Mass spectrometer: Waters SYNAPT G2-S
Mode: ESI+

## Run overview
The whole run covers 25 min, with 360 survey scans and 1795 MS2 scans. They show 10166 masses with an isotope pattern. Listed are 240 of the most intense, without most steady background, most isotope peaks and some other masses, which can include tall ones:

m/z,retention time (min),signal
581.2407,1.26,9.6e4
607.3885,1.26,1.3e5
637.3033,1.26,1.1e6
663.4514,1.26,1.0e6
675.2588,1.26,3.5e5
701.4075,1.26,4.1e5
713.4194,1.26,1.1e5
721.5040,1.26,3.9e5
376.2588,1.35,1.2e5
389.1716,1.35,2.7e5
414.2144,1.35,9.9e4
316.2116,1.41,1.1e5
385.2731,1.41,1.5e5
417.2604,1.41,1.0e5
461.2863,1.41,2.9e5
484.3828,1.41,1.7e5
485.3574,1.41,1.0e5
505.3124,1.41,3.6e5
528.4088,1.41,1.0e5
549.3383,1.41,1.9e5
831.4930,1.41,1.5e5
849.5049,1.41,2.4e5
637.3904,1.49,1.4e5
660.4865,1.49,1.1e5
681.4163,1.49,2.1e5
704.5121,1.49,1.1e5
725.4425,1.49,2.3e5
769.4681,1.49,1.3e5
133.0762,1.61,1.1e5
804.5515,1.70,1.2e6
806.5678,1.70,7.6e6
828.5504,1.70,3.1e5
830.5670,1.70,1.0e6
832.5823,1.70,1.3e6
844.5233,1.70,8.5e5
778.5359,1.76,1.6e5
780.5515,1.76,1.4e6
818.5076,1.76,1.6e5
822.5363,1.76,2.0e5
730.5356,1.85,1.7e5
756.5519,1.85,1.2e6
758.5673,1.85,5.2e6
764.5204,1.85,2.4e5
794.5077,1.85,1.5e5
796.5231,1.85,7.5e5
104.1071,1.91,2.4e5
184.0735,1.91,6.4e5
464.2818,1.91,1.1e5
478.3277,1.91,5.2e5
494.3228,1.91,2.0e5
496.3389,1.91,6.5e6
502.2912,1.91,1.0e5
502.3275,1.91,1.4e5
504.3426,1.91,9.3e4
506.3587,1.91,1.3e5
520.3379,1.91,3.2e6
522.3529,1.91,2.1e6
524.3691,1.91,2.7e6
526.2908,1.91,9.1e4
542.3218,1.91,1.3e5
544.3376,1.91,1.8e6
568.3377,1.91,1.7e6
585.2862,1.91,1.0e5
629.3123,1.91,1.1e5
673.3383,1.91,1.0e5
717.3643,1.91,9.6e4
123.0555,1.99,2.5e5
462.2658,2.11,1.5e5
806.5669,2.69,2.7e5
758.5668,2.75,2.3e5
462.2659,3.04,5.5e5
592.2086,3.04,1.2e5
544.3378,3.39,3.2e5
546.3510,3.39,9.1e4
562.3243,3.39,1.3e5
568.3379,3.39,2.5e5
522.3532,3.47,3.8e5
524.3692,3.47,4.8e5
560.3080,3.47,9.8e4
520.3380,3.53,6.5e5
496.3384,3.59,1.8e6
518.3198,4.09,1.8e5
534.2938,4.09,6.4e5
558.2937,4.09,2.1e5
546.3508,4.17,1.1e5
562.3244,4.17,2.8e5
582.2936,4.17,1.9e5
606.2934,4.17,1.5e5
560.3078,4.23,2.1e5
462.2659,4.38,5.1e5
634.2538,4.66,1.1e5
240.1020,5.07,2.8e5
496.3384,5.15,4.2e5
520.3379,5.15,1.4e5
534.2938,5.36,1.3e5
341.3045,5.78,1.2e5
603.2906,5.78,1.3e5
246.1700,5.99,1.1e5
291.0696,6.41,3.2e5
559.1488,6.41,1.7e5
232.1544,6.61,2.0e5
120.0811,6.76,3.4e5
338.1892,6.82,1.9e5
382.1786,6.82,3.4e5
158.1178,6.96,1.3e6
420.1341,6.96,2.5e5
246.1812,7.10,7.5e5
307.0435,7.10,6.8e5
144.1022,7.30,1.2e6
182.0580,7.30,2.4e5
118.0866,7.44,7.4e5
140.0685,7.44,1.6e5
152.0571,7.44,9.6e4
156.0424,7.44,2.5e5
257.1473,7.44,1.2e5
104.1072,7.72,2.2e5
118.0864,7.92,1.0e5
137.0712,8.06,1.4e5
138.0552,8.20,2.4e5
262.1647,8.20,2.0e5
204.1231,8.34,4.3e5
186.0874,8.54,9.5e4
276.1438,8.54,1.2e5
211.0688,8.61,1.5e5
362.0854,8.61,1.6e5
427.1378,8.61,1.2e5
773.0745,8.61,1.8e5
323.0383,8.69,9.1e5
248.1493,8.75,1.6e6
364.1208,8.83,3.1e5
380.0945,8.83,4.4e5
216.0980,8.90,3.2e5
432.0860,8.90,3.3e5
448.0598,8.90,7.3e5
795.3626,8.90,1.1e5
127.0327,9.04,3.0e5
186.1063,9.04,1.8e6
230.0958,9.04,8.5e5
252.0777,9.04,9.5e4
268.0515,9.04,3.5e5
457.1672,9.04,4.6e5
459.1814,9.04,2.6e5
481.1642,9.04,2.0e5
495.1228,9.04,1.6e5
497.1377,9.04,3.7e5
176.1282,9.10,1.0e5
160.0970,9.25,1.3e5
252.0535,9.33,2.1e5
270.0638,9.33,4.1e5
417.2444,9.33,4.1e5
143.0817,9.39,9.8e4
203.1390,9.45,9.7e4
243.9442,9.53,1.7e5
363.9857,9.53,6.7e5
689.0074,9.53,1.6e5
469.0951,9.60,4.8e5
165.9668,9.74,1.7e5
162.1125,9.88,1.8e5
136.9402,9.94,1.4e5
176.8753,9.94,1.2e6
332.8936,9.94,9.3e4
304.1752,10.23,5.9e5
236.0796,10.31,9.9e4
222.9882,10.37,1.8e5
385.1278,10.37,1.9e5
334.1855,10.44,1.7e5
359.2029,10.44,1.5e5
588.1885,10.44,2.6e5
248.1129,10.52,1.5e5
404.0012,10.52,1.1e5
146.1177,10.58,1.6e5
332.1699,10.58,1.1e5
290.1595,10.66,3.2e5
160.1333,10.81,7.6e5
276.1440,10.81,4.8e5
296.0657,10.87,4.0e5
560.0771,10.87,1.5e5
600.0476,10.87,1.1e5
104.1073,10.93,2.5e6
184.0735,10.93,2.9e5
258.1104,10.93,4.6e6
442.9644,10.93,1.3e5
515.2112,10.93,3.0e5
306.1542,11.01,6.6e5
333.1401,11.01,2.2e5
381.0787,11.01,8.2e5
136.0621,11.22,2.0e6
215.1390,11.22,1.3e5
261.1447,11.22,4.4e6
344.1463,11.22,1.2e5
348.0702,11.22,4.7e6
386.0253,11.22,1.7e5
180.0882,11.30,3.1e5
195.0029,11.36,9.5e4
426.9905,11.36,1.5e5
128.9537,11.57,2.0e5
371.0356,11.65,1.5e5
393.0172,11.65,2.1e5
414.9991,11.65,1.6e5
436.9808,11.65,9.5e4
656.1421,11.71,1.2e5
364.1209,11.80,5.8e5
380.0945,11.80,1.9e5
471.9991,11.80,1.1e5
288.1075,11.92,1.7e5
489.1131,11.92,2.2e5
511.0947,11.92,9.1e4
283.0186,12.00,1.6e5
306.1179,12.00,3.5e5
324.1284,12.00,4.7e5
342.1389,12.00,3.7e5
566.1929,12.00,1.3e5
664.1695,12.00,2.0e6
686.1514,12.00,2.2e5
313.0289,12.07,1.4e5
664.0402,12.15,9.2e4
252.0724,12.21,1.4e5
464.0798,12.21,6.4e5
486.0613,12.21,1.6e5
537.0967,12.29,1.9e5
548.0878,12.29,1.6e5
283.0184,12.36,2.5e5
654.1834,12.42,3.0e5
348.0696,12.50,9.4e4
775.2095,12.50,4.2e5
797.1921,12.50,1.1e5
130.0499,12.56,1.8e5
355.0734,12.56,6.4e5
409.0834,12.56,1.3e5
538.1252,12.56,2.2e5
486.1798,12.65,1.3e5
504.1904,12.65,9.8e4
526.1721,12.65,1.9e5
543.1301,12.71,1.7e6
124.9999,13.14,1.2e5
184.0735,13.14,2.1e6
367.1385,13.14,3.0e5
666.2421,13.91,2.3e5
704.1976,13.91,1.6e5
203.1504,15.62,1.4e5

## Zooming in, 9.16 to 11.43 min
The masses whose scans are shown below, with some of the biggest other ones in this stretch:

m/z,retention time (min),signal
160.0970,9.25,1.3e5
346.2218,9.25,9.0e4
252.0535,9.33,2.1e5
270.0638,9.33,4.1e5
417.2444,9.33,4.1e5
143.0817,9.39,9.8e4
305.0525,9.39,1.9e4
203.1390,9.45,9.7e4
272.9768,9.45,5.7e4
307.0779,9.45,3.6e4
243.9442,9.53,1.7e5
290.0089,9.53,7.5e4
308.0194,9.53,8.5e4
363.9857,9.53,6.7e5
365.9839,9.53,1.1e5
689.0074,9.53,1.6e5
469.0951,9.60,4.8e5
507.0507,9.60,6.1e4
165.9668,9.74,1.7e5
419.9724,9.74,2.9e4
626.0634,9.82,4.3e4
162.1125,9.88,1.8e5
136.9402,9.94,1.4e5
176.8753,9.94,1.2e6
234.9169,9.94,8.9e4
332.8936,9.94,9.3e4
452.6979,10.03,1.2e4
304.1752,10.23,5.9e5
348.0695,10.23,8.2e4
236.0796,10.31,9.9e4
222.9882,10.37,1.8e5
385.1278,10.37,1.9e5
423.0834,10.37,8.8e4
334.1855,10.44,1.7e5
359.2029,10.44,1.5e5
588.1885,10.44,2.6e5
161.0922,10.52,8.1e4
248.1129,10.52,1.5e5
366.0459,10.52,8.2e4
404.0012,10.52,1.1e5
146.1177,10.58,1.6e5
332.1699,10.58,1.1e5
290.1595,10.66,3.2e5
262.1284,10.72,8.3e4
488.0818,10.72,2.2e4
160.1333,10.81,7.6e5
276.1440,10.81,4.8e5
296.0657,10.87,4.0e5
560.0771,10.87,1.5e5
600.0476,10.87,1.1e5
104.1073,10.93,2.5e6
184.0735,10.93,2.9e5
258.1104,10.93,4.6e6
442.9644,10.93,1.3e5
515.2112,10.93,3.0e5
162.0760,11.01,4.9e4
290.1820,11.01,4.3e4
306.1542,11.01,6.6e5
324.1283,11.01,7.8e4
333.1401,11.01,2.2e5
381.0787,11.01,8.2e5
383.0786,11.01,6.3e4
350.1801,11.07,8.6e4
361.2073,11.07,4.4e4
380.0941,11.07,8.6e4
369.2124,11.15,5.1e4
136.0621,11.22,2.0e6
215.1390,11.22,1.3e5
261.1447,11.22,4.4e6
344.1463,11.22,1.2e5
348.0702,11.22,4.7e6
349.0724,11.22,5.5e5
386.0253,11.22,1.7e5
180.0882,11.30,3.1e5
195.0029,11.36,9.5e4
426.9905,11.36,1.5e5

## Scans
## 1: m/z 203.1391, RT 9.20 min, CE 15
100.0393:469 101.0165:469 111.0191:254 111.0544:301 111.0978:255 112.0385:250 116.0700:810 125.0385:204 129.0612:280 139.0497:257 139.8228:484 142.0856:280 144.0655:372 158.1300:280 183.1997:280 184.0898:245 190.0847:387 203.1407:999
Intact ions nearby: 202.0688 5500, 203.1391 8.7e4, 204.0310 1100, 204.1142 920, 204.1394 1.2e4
Neutral losses: C3H9N to 144.0655. Fragments with one fitting formula: 144.0655 C6H10NO3+, 116.0700 C5H10NO2+, 100.0393 C4H6NO2+. Formula: undetermined. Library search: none.

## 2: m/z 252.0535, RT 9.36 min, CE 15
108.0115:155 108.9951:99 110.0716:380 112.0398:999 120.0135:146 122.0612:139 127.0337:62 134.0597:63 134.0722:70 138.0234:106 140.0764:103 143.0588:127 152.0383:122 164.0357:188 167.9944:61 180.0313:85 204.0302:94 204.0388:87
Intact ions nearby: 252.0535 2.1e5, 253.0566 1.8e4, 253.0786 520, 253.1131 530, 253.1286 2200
Ion formula C8H14NO6S+; adduct and structure open. This ion alone may not settle the call. Confidence 0.95.

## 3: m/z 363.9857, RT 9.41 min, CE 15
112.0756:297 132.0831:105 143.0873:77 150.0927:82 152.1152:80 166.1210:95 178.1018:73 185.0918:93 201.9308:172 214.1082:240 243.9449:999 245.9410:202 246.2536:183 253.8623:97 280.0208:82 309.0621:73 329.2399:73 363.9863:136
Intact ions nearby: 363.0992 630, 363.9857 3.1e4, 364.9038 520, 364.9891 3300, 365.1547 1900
Reads as inorganic or metal-containing ion. This scan alone may not settle the call. Confidence 0.78.

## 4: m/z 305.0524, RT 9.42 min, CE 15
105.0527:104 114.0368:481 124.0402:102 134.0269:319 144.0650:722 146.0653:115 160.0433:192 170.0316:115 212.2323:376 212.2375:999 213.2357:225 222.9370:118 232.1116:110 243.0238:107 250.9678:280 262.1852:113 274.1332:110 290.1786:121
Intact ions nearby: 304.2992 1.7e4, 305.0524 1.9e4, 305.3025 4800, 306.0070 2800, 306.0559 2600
Fragments with one fitting formula: 144.0650 C6H10NO3+, 124.0402 C6H6NO2+. Formula: undetermined. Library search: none.

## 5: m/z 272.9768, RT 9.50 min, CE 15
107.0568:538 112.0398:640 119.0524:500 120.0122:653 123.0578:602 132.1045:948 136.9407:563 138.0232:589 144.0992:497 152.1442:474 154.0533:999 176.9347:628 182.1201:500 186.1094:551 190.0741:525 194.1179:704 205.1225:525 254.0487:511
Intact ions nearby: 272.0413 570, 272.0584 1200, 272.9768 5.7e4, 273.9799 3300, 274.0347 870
Formula: undetermined. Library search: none.

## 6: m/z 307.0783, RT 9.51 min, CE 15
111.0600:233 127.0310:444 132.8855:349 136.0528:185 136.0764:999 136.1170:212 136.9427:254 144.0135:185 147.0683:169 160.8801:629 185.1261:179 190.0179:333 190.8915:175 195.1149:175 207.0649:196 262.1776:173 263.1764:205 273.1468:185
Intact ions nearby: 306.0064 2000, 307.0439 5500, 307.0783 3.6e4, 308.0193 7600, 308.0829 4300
Formula: undetermined. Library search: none.

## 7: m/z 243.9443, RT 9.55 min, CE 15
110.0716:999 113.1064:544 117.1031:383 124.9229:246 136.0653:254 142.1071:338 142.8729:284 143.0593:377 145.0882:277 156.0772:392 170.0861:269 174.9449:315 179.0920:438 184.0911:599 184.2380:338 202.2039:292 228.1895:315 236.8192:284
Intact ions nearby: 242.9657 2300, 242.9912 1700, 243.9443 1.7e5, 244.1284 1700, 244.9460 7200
Formula: undetermined. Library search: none.

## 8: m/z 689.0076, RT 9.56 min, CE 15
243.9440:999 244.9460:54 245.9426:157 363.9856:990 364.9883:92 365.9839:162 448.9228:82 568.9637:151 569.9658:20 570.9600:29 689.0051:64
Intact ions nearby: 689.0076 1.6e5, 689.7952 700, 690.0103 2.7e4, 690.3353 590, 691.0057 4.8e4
Reads as inorganic or metal-containing ion. Confidence 0.80.

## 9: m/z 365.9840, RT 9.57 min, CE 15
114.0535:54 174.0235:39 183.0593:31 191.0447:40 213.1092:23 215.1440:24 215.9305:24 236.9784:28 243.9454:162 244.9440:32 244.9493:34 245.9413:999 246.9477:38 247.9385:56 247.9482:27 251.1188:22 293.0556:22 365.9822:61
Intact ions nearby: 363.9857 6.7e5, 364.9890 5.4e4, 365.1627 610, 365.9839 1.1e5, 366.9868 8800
Reads as inorganic or metal-containing ion. Confidence 0.80.

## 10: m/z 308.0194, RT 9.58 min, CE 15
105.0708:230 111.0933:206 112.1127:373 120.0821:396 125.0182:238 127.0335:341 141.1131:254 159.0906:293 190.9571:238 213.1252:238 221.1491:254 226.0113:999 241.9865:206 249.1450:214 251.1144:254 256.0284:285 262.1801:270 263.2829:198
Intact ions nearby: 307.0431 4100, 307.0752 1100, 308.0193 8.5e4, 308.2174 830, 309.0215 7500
Best ion formula, uncertain: C8H15KNO7S+. This ion alone may not settle the call. Much of the strong signal is not assigned to this ion.

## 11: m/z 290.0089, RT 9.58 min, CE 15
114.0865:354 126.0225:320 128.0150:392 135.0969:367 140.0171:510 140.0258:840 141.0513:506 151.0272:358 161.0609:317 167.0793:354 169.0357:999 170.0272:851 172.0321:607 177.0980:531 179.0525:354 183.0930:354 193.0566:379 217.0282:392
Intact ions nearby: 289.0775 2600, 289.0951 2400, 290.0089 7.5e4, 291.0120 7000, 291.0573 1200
Formula: undetermined. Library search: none.

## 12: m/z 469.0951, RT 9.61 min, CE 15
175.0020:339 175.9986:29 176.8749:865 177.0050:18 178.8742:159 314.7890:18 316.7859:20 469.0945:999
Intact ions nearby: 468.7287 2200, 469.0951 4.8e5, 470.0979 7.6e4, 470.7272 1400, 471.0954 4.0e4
Reads as inorganic or metal-containing ion. Confidence 0.80.

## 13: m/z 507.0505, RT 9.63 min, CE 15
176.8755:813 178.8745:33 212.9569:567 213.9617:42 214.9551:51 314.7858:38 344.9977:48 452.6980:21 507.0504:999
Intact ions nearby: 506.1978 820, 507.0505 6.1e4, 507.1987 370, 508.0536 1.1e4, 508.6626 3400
Reads as inorganic or metal-containing ion. Confidence 0.80.

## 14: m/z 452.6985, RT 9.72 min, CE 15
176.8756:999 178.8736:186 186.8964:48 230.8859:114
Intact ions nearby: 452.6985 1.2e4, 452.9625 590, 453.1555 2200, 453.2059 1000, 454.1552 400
Reads as inorganic or metal-containing ion. Confidence 0.80.

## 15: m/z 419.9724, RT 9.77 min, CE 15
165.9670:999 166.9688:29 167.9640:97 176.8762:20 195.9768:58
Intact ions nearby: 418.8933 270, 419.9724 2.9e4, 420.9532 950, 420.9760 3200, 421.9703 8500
Reads as inorganic or metal-containing ion. Confidence 0.80.

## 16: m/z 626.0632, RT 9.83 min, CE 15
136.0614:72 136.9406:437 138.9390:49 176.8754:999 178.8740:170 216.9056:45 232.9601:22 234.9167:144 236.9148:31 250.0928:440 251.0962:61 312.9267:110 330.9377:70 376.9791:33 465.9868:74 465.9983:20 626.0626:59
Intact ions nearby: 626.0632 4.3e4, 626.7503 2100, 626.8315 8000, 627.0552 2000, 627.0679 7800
Best ion formula, uncertain: C17H27KN5O14P2+. This ion alone may not settle the call. Much of the strong signal is not assigned to this ion.

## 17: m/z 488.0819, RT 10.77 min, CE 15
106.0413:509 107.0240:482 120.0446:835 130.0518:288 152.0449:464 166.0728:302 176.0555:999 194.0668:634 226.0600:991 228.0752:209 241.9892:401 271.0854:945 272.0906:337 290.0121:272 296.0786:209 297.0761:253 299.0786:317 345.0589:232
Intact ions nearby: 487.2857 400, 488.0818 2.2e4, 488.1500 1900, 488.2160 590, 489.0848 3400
Fragments with one fitting formula: 152.0449 C6H6N3O2+. Formula: undetermined. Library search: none.

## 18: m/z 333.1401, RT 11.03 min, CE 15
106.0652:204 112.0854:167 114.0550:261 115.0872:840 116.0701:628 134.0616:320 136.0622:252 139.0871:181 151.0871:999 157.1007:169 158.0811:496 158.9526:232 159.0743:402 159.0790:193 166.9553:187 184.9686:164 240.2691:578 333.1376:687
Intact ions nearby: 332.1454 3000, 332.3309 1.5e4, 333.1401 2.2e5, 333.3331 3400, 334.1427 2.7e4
Fragments with one fitting formula: 151.0871 C8H11N2O+, 116.0701 C5H10NO2+, 115.0872 C5H11N2O+, 114.0550 C5H8NO2+, 106.0652 C7H8N+. Tentative formulas, best first: C12H21N4O7+, score 0.21. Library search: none.

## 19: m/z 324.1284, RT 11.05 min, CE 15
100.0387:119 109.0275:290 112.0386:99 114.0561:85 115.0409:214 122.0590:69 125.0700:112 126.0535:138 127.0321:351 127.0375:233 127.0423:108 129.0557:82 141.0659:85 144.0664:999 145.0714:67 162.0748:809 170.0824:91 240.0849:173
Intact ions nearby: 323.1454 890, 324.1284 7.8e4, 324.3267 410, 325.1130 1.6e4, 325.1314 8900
Neutral losses: C6H12O6 to 144.0664. Best ion formula, uncertain: C12H22NO9+. This scan alone may not settle the call.

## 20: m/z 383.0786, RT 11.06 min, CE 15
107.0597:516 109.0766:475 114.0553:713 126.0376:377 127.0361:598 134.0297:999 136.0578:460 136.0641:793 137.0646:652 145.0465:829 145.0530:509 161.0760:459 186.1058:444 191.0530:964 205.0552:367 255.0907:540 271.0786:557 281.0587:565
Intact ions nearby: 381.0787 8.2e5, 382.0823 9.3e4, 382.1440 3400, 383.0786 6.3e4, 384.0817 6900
Fragments with one fitting formula: 114.0553 C5H8NO2+, 109.0766 C6H9N2+, 107.0597 C6H7N2+. Formula: undetermined. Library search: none.

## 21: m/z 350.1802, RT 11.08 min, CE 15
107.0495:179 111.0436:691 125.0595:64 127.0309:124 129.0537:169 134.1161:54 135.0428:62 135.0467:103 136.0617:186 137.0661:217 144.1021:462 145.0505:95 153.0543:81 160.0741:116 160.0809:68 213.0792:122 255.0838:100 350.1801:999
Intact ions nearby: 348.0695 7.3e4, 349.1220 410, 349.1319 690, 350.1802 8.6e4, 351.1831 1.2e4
Tentatively the lipid CAR 8:1;O4 (C15H27NO8, [M+H]+). This scan alone may not settle the call. Confidence 0.67.

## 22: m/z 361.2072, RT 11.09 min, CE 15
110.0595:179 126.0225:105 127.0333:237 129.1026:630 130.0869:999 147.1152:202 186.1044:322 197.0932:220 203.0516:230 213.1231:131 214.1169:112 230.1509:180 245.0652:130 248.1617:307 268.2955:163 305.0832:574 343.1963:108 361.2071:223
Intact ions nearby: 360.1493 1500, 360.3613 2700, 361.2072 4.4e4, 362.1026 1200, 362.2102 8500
Fragments with one fitting formula: 130.0869 C6H12NO2+, 129.1026 C6H13N2O+. Formula: undetermined. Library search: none.

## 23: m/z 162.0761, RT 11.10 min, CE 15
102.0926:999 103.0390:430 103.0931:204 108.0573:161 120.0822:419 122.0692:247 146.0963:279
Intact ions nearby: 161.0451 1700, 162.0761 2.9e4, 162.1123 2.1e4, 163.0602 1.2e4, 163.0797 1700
Best ion formula, uncertain: C6H12NO4+. This scan alone may not settle the call.

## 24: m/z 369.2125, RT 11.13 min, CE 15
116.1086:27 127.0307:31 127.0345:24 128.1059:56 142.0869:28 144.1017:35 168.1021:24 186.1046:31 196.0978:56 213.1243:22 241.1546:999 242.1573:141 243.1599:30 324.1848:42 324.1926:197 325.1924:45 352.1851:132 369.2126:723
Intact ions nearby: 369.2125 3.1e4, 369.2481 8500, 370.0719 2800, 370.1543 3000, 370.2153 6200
Neutral losses: CH3NO to 324.1926. C17H29N4O5+; most likely C17H28N4O5 as [M+H]+. No structure assigned. Confidence 0.72.

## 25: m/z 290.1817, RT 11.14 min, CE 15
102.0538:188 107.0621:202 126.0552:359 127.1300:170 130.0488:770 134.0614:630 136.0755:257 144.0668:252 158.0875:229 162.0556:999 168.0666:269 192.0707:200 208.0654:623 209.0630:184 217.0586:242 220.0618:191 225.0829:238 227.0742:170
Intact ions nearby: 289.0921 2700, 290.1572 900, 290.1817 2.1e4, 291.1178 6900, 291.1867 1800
Formula: undetermined. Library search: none.

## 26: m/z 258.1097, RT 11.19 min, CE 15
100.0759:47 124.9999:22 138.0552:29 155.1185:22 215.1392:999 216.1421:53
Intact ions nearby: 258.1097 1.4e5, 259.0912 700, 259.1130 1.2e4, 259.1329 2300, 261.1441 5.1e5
Ion formula C8H21NO6P+; adduct and structure open. Much of the strong signal is not assigned to this ion.

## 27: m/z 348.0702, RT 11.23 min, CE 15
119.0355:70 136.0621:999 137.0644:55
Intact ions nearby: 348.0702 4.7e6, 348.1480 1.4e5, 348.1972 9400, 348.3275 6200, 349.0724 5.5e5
Peaks explained: 136.0621 C5H6N5+, 119.0355 C5H3N4+. Likely adenosine 5'-monophosphate, Nc1ncnc2c1ncn2C1OC(COP(=O)(O)O)C(O)C1O or a close isomer (C10H14N5O7P, [M+H]+). Confidence 0.84.
Possible structures for C10H14N5O7P [M+H]+ (probability):
- adenosine 5'-monophosphate, Nc1ncnc2c1ncn2C1OC(COP(=O)(O)O)C(O)C1O 0.30
- 3'-AMP, Nc1ncnc2c1ncn2C1OC(CO)C(OP(=O)(O)O)C1O 0.05
- 2'-Adenylic acid, Nc1ncnc2c1ncn2C1OC(CO)C(O)C1OP(=O)(O)O 0.04
- something else 0.61

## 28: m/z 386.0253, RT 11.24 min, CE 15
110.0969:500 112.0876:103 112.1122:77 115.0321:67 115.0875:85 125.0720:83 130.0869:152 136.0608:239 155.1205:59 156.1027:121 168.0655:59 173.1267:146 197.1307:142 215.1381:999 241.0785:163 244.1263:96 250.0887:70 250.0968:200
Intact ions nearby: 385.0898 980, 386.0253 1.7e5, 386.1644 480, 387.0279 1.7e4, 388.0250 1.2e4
Comes out with scan 27, and together they fit one molecule, C10H14N5O7P, as [M+H]+ there and [M+K]+ here. That would make the ion C10H14KN5O7P+.

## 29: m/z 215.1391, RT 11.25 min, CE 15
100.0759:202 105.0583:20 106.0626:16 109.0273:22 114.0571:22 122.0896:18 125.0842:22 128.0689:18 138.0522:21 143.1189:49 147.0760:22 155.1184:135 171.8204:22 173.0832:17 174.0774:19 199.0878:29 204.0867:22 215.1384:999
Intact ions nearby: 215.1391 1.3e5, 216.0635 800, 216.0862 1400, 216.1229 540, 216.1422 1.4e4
Neutral losses: C2H4O2 to 155.1184, C5H8 to 147.0760. Best ion formula, uncertain: C10H19N2O3+. Confidence 0.53.

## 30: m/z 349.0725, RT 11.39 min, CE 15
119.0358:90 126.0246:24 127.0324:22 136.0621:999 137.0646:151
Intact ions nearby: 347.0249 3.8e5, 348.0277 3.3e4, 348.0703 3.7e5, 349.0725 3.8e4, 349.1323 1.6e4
Tentatively adenosine 5'-monophosphate, Nc1ncnc2c1ncn2C1OC(COP(=O)(O)O)C(O)C1O (C10H14N5O7P, [M+H]+). What was isolated is the M+1 isotope of that ion. Confidence 0.53. The spectrum may be mixed.

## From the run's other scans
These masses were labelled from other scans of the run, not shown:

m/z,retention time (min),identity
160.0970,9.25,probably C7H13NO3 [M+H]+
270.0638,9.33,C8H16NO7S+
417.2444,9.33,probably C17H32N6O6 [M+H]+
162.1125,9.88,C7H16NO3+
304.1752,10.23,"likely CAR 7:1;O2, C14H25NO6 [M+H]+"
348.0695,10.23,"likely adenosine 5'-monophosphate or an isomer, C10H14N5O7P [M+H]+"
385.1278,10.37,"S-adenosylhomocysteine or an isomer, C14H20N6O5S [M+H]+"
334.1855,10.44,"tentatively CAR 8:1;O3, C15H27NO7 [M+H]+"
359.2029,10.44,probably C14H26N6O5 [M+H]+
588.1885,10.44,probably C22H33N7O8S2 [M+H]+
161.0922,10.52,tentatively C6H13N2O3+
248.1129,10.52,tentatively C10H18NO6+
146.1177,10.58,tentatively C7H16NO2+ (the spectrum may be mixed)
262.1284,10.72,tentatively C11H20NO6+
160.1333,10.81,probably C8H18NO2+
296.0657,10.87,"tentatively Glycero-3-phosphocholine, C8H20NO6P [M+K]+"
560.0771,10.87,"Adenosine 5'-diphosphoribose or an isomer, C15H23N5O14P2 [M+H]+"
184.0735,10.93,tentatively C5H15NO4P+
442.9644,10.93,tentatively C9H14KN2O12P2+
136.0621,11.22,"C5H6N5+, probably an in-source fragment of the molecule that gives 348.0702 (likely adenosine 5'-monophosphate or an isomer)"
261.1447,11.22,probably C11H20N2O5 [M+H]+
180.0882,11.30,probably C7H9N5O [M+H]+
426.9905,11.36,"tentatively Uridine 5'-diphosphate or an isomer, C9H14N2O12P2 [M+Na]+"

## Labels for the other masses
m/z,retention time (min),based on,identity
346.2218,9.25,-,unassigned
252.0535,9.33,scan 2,probably C8H14NO6S+
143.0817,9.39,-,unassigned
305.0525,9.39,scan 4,unassigned
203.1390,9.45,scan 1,unassigned
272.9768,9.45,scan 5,unassigned
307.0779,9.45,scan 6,unassigned
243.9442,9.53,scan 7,unassigned
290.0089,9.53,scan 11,unassigned
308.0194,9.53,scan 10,tentatively C8H15KNO7S+ (the spectrum may be mixed)
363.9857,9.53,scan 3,probably an inorganic or metal-containing ion
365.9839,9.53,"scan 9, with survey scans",probably an isotope peak of 363.9857
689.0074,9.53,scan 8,probably an inorganic or metal-containing ion
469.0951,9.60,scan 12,probably an inorganic or metal-containing ion
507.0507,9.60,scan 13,probably an inorganic or metal-containing ion
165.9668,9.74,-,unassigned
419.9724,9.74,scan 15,probably an inorganic or metal-containing ion
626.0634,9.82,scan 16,tentatively C17H27KN5O14P2+ (the spectrum may be mixed)
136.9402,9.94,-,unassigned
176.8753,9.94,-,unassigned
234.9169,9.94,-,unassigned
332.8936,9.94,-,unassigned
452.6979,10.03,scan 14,probably an inorganic or metal-containing ion
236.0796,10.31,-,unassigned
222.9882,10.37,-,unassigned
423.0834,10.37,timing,probably [M+K]+ of the molecule that gives 385.1278 (S-adenosylhomocysteine or an isomer)
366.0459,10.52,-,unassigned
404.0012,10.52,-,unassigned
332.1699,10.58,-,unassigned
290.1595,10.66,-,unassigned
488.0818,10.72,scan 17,unassigned
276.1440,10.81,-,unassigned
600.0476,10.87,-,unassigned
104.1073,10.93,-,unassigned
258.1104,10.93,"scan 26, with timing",probably [M+H]+ of the molecule that gives 296.0657 (tentatively Glycero-3-phosphocholine)
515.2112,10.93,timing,probably [2M+H]+ of the molecule that gives 296.0657 (tentatively Glycero-3-phosphocholine)
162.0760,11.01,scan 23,tentatively C6H12NO4+
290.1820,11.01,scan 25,unassigned
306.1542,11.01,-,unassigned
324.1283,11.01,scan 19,tentatively C12H22NO9+
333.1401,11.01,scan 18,unassigned
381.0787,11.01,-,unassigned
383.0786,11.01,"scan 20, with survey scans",probably an isotope peak of 381.0787
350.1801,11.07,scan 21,"tentatively CAR 8:1;O4, C15H27NO8 [M+H]+"
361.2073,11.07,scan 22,unassigned
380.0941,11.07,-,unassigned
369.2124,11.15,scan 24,probably C17H28N4O5 [M+H]+
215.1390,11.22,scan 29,tentatively C10H19N2O3+
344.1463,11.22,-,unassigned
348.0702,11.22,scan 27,"likely adenosine 5'-monophosphate or an isomer, C10H14N5O7P [M+H]+"
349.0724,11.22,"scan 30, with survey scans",probably an isotope peak of 348.0702
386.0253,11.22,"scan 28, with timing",probably [M+K]+ of the molecule that gives 348.0702 (likely adenosine 5'-monophosphate or an isomer)
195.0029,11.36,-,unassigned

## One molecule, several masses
- At 10.37 min, 2 masses probably come from one molecule, S-adenosylhomocysteine or an isomer (C14H20N6O5S): 385.1278 [M+H]+ and 423.0834 [M+K]+.
- At 10.87 min, 3 masses probably come from one molecule, tentatively Glycero-3-phosphocholine (C8H20NO6P): 296.0657 [M+K]+, 258.1104 [M+H]+ and 515.2112 [2M+H]+.
- At 11.22 min, 3 masses probably come from one molecule, likely adenosine 5'-monophosphate or an isomer (C10H14N5O7P): 348.0702 [M+H]+, 386.0253 [M+K]+ and 136.0621 fragment.